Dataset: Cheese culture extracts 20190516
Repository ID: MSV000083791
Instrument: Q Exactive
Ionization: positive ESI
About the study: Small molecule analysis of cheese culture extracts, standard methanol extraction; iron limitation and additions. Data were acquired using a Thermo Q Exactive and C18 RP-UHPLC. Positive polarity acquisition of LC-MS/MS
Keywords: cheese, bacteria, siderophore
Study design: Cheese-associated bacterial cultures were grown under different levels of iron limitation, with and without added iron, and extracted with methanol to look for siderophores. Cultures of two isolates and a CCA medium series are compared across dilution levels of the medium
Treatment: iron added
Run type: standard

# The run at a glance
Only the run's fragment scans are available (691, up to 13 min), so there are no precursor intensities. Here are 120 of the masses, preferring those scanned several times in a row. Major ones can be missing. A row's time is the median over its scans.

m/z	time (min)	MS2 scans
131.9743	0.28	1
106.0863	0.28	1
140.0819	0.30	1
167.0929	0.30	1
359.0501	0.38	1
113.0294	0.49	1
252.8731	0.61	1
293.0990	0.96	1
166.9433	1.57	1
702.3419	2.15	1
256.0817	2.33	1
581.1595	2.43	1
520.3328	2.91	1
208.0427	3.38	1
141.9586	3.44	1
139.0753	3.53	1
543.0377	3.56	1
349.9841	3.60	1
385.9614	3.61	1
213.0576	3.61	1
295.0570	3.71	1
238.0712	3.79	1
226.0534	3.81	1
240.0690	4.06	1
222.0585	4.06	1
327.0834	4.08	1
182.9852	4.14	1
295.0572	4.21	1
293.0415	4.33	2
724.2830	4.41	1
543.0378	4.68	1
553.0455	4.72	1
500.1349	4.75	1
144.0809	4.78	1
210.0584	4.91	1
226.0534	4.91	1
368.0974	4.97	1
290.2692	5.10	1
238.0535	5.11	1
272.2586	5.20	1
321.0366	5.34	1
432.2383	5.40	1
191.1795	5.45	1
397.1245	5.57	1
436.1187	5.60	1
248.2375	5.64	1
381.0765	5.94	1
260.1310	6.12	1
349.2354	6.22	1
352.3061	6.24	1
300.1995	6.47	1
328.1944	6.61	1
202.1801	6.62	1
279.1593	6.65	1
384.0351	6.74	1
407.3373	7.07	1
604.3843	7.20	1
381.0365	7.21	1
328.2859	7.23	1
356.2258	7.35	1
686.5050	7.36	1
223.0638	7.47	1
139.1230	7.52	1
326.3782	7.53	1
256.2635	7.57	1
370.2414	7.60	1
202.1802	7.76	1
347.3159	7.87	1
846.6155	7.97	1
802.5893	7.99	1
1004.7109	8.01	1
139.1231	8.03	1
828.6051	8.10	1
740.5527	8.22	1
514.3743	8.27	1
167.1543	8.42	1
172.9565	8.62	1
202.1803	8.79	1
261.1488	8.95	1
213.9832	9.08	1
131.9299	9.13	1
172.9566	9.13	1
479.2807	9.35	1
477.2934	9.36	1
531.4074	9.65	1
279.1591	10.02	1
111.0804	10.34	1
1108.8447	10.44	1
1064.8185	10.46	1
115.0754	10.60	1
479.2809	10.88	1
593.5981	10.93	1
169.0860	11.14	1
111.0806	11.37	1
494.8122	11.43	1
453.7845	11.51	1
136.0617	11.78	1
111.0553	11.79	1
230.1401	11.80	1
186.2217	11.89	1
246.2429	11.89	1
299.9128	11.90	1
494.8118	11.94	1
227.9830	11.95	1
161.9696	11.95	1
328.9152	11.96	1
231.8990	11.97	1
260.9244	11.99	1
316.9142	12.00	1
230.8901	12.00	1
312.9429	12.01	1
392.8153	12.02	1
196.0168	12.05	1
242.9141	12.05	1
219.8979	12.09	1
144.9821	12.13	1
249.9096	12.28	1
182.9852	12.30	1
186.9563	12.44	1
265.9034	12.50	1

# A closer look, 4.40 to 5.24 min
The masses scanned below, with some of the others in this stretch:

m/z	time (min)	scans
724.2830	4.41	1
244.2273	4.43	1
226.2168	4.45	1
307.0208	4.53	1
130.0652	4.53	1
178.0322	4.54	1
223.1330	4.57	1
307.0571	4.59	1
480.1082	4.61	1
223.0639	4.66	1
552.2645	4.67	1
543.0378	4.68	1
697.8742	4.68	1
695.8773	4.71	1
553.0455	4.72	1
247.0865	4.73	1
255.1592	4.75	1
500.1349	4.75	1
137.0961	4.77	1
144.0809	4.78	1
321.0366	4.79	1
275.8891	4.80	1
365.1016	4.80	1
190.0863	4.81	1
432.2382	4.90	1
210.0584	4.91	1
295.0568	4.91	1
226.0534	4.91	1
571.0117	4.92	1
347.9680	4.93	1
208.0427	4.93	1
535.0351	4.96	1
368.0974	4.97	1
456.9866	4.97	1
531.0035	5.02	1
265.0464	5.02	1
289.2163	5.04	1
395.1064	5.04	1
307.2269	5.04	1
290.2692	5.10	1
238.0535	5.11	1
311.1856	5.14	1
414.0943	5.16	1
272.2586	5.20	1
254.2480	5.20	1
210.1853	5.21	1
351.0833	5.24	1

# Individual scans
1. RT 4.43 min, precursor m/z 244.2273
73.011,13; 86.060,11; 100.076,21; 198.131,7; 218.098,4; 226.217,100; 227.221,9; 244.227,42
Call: Likely formula C14H29NO2 ([M+H]+, ion C14H30NO2+). Estimated probability 0.93.
Assigned peaks: 86.060 = C4H8NO+; 100.076 = C5H10NO+; 226.217 = C14H28NO+ loss of H2O; 244.227 = C14H30NO2+ precursor

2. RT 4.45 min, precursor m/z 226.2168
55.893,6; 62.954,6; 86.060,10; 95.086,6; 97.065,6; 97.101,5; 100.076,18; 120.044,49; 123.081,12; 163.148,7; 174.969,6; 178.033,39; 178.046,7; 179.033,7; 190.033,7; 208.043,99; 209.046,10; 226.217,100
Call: Composition C14H28NO+; not identified further. This scan alone may not settle the call.

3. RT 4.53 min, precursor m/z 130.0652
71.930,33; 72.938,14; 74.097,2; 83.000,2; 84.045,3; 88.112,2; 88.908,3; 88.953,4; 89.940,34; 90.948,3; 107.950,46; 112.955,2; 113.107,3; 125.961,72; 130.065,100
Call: Tentative composition C9H8N+. Some main peaks are unassigned, so the spectrum may be mixed.

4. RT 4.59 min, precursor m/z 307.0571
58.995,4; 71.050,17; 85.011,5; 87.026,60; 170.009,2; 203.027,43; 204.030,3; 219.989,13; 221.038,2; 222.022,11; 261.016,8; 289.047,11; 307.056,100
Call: Likely formula C14H14N2O2S2 ([M+H]+, ion C14H15N2O2S2+). Estimated probability 0.90.
Assigned peaks: 58.995 = C2H3S+; 71.050 = C4H7O+; 85.011 = C4H5S+; 87.026 = C4H7S+; 203.027 = C10H7N2OS+; 219.989 = C10H6NOS2+ loss of C4H9NO; 261.016 = C12H9N2OS2+ loss of C2H6O; 289.047 = C14H13N2OS2+ loss of H2O; 307.056 = C14H15N2O2S2+ precursor

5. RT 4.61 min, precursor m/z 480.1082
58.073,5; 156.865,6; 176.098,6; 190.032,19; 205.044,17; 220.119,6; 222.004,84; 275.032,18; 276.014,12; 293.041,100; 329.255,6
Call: Likely formula C21H25N3O4S3 ([M+H]+, ion C21H26N3O4S3+). Estimated probability 0.95.
Assigned peaks: 190.032 = C10H8NOS+; 205.044 = C10H9N2OS+; 222.004 = C10H8NOS2+; 275.032 = C13H11N2OS2+; 276.014 = C5H14N3O4S3+; 293.041 = C13H13N2O2S2+

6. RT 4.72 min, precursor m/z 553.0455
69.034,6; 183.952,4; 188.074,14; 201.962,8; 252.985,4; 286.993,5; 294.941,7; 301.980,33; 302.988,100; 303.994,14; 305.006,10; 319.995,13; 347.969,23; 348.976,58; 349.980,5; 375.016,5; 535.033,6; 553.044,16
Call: Ion C16H13ClF3N8O9+; neutral C16H12ClF3N8O9, RDBE 13; structure open.
Assigned peaks: 69.034 = C4H5O+; 535.033 = C16H11ClF3N8O8+ loss of H2O; 553.044 = C16H13ClF3N8O9+ precursor

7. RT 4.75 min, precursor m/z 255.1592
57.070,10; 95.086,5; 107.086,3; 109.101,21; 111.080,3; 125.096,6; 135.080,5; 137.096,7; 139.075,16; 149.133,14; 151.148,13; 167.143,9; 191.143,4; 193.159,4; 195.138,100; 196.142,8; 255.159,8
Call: Composition C14H23O4+; not identified further. Estimated probability 0.99.
Assigned peaks: 57.070 = C4H9+; 95.086 = C7H11+; 109.101 = C8H13+; 125.096 = C8H13O+; 135.080 = C9H11O+; 137.096 = C9H13O+; 139.075 = C8H11O2+; 149.133 = C11H17+; 151.148 = C11H19+; 167.143 = C11H19O+ loss of C3H4O3; 191.143 = C13H19O+ loss of CH2O2 + H2O; 193.159 = C13H21O+ loss of CH2O3; 195.138 = C12H19O2+ loss of C2H4O2; 255.159 = C14H23O4+ precursor

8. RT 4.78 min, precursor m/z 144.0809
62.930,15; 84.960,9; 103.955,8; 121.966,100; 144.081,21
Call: Composition C10H10N+; not identified further. Possibly formed in the source. Some main peaks are unassigned, so the spectrum may be mixed.

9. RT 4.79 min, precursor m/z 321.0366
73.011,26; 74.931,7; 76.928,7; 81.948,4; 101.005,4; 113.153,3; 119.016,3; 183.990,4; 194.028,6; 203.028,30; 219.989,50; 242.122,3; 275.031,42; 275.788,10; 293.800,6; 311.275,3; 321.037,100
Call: Likely formula C14H12N2O3S2 ([M+H]+, ion C14H13N2O3S2+). Estimated probability 0.96. Class: Carboxylic acids and derivatives.
Assigned peaks: 73.011 = C3H5S+; 101.005 = C4H5OS+; 119.016 = C4H7O2S+; 194.028 = C9H8NO2S+; 203.028 = C10H7N2OS+; 219.989 = C10H6NOS2+; 275.031 = C13H11N2OS2+ loss of CH2O2; 321.037 = C14H13N2O3S2+ precursor
Chance of each structure for C14H12N2O3S2 [M+H]+: CC1(C(=O)O)CSC(c2csc(-c3ccccc3O)n2)=N1 (in silico), p=0.15; not listed, p=0.85

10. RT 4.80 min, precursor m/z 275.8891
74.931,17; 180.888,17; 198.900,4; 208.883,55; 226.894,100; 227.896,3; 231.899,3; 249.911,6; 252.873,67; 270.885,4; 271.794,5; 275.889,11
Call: Likely inorganic or metal-containing ion. Estimated probability 0.80.

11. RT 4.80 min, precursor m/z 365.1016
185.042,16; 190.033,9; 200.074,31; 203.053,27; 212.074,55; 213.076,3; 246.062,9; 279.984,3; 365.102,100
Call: Tentative formulas, best first: C13H21N2O8S+ 0.82. If right, neutral C13H20N2O8S, [M+H]+. Assuming C13H21N2O8S+: fragment formulas: 212.074 C10H14NO2S+, 203.053 C12H11OS+, 200.074 C9H14NO2S+, 190.033 C10H8NOS+, 185.042 C12H9S+. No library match.

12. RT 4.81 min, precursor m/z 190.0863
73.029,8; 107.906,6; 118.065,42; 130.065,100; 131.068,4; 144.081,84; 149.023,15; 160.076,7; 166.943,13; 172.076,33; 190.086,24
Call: Likely formula C11H11NO2 ([M+H]+, ion C11H12NO2+). Estimated probability 0.89.
Assigned peaks: 73.029 = C3H5O2+; 118.065 = C8H8N+ loss of C3H4O2; 130.065 = C9H8N+ loss of C2H4O2; 144.081 = C10H10N+ loss of CH2O2; 160.076 = C10H10NO+ loss of CH2O; 172.076 = C11H10NO+ loss of H2O; 190.086 = C11H12NO2+ precursor
Chance of each structure for C11H11NO2 [M+H]+: 2-hydroxy-3-(1H-indol-3-yl)propanal, O=CC(O)Cc1c[nH]c2ccccc12, p=0.13; 2-hydroxy-3-(1H-indol-2-yl)propanal, O=CC(O)Cc1cc2ccccc2[nH]1, p=0.05; not listed, p=0.82

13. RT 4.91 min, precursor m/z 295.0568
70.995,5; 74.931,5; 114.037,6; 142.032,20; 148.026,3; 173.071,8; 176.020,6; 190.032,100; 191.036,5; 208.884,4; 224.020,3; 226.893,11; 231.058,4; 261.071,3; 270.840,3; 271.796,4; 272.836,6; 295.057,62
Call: Likely formula C13H14N2O2S2 ([M+H]+, ion C13H15N2O2S2+). Estimated probability 0.91.
Assigned peaks: 70.995 = C3H3S+; 114.037 = C5H8NS+; 142.032 = C6H8NOS+; 173.071 = C10H9N2O+; 176.020 = C6H10NOS2+; 190.032 = C10H8NOS+; 295.057 = C13H15N2O2S2+ precursor
Chance of each structure for C13H14N2O2S2 [M+H]+: O=CC1CSC(C2CSC(c3ccccc3O)=N2)N1 (in silico), p=0.20; not listed, p=0.80

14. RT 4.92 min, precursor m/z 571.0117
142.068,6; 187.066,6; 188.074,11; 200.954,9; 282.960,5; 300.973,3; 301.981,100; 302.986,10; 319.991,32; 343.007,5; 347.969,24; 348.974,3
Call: Likely inorganic or metal-containing ion. Estimated probability 0.80.

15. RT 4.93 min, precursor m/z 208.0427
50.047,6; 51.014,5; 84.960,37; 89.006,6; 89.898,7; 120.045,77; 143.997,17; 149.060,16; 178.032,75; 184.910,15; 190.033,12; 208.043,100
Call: Likely formula C10H9NO2S ([M+H]+, ion C10H10NO2S+). Estimated probability 0.84.
Assigned peaks: 89.006 = C3H5OS+; 120.045 = C7H6NO+ loss of C3H4OS; 149.060 = C9H9O2+ loss of CHNS; 178.032 = C9H8NOS+ loss of CH2O; 190.033 = C10H8NOS+ loss of H2O; 208.043 = C10H10NO2S+ precursor
Chance of each structure for C10H9NO2S [M+H]+: 2-(2-hydroxyphenyl)-4,5-dihydro-1,3-thiazole-4-carbaldehyde, O=CC1CSC(c2ccccc2O)=N1, p=0.07; 2-[5-(hydroxymethyl)-1,3-thiazol-2-yl]phenol, OCc1cnc(-c2ccccc2O)s1, p=0.07; not listed, p=0.86

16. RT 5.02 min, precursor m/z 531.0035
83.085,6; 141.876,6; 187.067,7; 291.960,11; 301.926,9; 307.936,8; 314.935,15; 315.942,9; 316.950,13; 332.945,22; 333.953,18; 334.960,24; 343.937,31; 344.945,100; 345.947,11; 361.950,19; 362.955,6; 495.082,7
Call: Likely inorganic or metal-containing ion. Estimated probability 0.80.

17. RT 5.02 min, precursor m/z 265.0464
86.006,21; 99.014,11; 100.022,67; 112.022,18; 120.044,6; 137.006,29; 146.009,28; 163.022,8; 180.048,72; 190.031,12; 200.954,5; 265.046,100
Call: Likely formula C12H12N2OS2 ([M+H]+, ion C12H13N2OS2+). Estimated probability 0.98.
Assigned peaks: 86.006 = C3H4NS+; 100.022 = C4H6NS+; 112.022 = C5H6NS+; 120.044 = C7H6NO+; 137.006 = C7H5OS+; 146.009 = C5H8NS2+; 163.022 = C9H7OS+; 180.048 = C9H10NOS+ loss of C3H3NS; 190.031 = C10H8NOS+ loss of C2H5NS; 265.046 = C12H13N2OS2+ precursor
Chance of each structure for C12H12N2OS2 [M+H]+: Oc1ccccc1C1=NC(C2N=CCS2)CS1 (in silico), p=0.15; not listed, p=0.85

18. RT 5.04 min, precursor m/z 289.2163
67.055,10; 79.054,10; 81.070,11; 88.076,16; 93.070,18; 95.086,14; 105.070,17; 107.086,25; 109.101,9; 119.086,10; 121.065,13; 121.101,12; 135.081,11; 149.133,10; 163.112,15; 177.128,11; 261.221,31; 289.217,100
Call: Composition C19H29O2+; not identified further. Estimated probability 1.00.
Assigned peaks: 67.055 = C5H7+; 79.054 = C6H7+; 81.070 = C6H9+; 93.070 = C7H9+; 95.086 = C7H11+; 105.070 = C8H9+; 107.086 = C8H11+; 109.101 = C8H13+; 119.086 = C9H11+; 121.065 = C8H9O+; 121.101 = C9H13+; 135.081 = C9H11O+; 149.133 = C11H17+; 163.112 = C11H15O+; 177.128 = C12H17O+; 261.221 = C18H29O+ loss of CO; 289.217 = C19H29O2+ precursor

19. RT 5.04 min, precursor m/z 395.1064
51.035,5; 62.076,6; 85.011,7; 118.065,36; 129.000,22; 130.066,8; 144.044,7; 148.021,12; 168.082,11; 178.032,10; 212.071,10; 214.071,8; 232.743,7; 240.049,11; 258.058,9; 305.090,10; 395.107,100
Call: No confident formula. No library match.

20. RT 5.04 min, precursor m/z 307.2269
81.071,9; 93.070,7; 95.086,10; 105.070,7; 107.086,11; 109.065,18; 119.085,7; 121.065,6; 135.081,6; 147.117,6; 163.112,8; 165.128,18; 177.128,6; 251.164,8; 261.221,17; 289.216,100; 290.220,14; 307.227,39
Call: Composition C19H31O3+; not identified further. Estimated probability 1.00.
Assigned peaks: 81.071 = C6H9+; 93.070 = C7H9+; 95.086 = C7H11+; 105.070 = C8H9+; 107.086 = C8H11+; 109.065 = C7H9O+; 119.085 = C9H11+; 121.065 = C8H9O+; 135.081 = C9H11O+; 147.117 = C11H15+; 163.112 = C11H15O+; 165.128 = C11H17O+; 177.128 = C12H17O+; 251.164 = C15H23O3+ loss of C4H8; 261.221 = C18H29O+ loss of CH2O2; 289.216 = C19H29O2+ loss of H2O; 307.227 = C19H31O3+ precursor
Chance of each structure for C19H30O3 [M+H]+: 9-(3-methyl-5-pentylfuran-2-yl)non-8-enoic acid, CCCCCc1cc(C)c(C=CCCCCCCC(=O)O)o1, p=0.17; not listed, p=0.83

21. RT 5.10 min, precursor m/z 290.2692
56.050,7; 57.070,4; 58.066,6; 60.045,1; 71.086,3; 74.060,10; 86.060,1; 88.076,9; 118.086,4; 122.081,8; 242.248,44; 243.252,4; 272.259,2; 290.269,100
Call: Composition C16H36NO3+; not identified further. Estimated probability 0.99.
Assigned peaks: 56.050 = C3H6N+; 57.070 = C4H9+; 58.066 = C3H8N+; 71.086 = C5H11+; 74.060 = C3H8NO+; 88.076 = C4H10NO+; 118.086 = C5H12NO2+; 122.081 = C4H12NO3+; 242.248 = C15H32NO+ loss of CH4O2; 290.269 = C16H36NO3+ precursor

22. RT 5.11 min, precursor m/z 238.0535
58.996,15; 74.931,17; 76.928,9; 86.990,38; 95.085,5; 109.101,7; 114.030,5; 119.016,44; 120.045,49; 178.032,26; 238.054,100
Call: Likely formula C11H11NO3S ([M+H]+, ion C11H12NO3S+). Estimated probability 0.98. Class: Carboxylic acids and derivatives.
Assigned peaks: 58.996 = C2H3S+; 86.990 = C3H3OS+; 119.016 = C4H7O2S+; 120.045 = C7H6NO+; 178.032 = C9H8NOS+ loss of C2H4O2; 238.054 = C11H12NO3S+ precursor
Chance of each structure for C11H11NO3S [M+H]+: COC(=O)C1CSC(c2ccccc2O)=N1, p=0.46; not listed, p=0.54

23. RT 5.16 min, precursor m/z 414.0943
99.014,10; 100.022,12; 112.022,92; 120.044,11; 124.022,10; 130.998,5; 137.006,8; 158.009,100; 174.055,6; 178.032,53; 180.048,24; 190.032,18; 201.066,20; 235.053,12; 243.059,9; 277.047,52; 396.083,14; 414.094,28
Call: Likely formula C20H19N3O3S2 ([M+H]+, ion C20H20N3O3S2+). Estimated probability 0.94.
Assigned peaks: 100.022 = C4H6NS+; 112.022 = C5H6NS+; 120.044 = C7H6NO+; 124.022 = C6H6NS+; 130.998 = C5H7S2+; 137.006 = C7H5OS+; 158.009 = C6H8NS2+; 174.055 = C10H8NO2+; 178.032 = C9H8NOS+; 180.048 = C9H10NOS+; 190.032 = C10H8NOS+; 201.066 = C11H9N2O2+; 235.053 = C11H11N2O2S+; 243.059 = C13H11N2OS+; 277.047 = C13H13N2OS2+; 396.083 = C20H18N3O2S2+ loss of H2O; 414.094 = C20H20N3O3S2+ precursor

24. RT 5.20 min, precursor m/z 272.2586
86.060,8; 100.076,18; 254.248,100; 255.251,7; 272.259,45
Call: Likely formula C16H33NO2 ([M+H]+, ion C16H34NO2+). Estimated probability 0.81.
Assigned peaks: 86.060 = C4H8NO+; 100.076 = C5H10NO+; 254.248 = C16H32NO+ loss of H2O; 272.259 = C16H34NO2+ precursor
Chance of each structure for C16H33NO2 [M+H]+: CCCCCCCCCCCCN1CCOC(O)C1 (in silico), p=0.11; not listed, p=0.89

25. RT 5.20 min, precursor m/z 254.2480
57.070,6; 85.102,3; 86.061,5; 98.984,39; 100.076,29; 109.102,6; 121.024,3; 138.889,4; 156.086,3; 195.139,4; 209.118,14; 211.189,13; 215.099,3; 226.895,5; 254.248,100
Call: Tentative composition C16H32NO+. This scan alone may not settle the call.

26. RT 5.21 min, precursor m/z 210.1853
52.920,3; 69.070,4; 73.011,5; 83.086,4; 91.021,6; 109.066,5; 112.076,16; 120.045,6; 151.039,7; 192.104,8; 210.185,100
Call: Tentative composition C13H24NO+.

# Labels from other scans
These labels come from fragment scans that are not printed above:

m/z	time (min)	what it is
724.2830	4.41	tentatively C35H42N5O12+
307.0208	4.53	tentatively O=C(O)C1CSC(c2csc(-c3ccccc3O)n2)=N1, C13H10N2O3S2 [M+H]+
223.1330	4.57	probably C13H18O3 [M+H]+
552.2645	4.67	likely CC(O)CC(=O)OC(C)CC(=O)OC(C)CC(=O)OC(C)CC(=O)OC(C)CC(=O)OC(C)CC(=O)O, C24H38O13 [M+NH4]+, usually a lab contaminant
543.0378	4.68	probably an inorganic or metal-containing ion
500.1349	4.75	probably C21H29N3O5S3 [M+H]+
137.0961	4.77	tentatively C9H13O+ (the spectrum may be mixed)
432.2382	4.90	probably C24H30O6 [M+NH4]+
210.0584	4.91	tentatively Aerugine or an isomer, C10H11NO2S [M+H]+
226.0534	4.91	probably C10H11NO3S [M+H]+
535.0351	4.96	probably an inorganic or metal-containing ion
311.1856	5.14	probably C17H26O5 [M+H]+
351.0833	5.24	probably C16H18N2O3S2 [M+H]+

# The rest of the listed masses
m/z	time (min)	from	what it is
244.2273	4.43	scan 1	probably C14H29NO2 [M+H]+
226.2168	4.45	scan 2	probably C14H28NO+
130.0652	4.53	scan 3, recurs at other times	tentatively C9H8N+ (the spectrum may be mixed) (perhaps background, or a peak's tail)
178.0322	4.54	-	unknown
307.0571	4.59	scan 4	probably C14H14N2O2S2 [M+H]+
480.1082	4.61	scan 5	probably C21H25N3O4S3 [M+H]+
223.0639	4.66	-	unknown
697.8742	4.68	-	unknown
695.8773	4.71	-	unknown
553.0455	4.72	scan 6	C16H13ClF3N8O9+
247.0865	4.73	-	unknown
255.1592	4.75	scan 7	C14H23O4+
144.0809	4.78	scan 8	probably C10H10N+ (the spectrum may be mixed)
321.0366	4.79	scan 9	probably C14H12N2O3S2 [M+H]+
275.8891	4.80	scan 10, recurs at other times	probably an inorganic or metal-containing ion (perhaps background, or a peak's tail)
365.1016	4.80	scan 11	unknown
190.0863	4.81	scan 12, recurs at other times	probably C11H11NO2 [M+H]+ (perhaps background, or a peak's tail)
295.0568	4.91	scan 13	probably C13H14N2O2S2 [M+H]+
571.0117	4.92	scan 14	probably an inorganic or metal-containing ion
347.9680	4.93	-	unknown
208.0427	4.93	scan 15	probably C10H9NO2S [M+H]+
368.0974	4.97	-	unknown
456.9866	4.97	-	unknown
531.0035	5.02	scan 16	probably an inorganic or metal-containing ion
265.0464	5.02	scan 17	probably C12H12N2OS2 [M+H]+
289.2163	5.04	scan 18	C19H29O2+
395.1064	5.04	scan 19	unknown
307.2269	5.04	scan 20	C19H31O3+
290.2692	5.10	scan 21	C16H36NO3+
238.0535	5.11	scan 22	probably C11H11NO3S [M+H]+
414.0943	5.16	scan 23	probably C20H19N3O3S2 [M+H]+
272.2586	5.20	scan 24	probably C16H33NO2 [M+H]+
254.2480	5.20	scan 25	tentatively C16H32NO+
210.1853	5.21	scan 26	tentatively C13H24NO+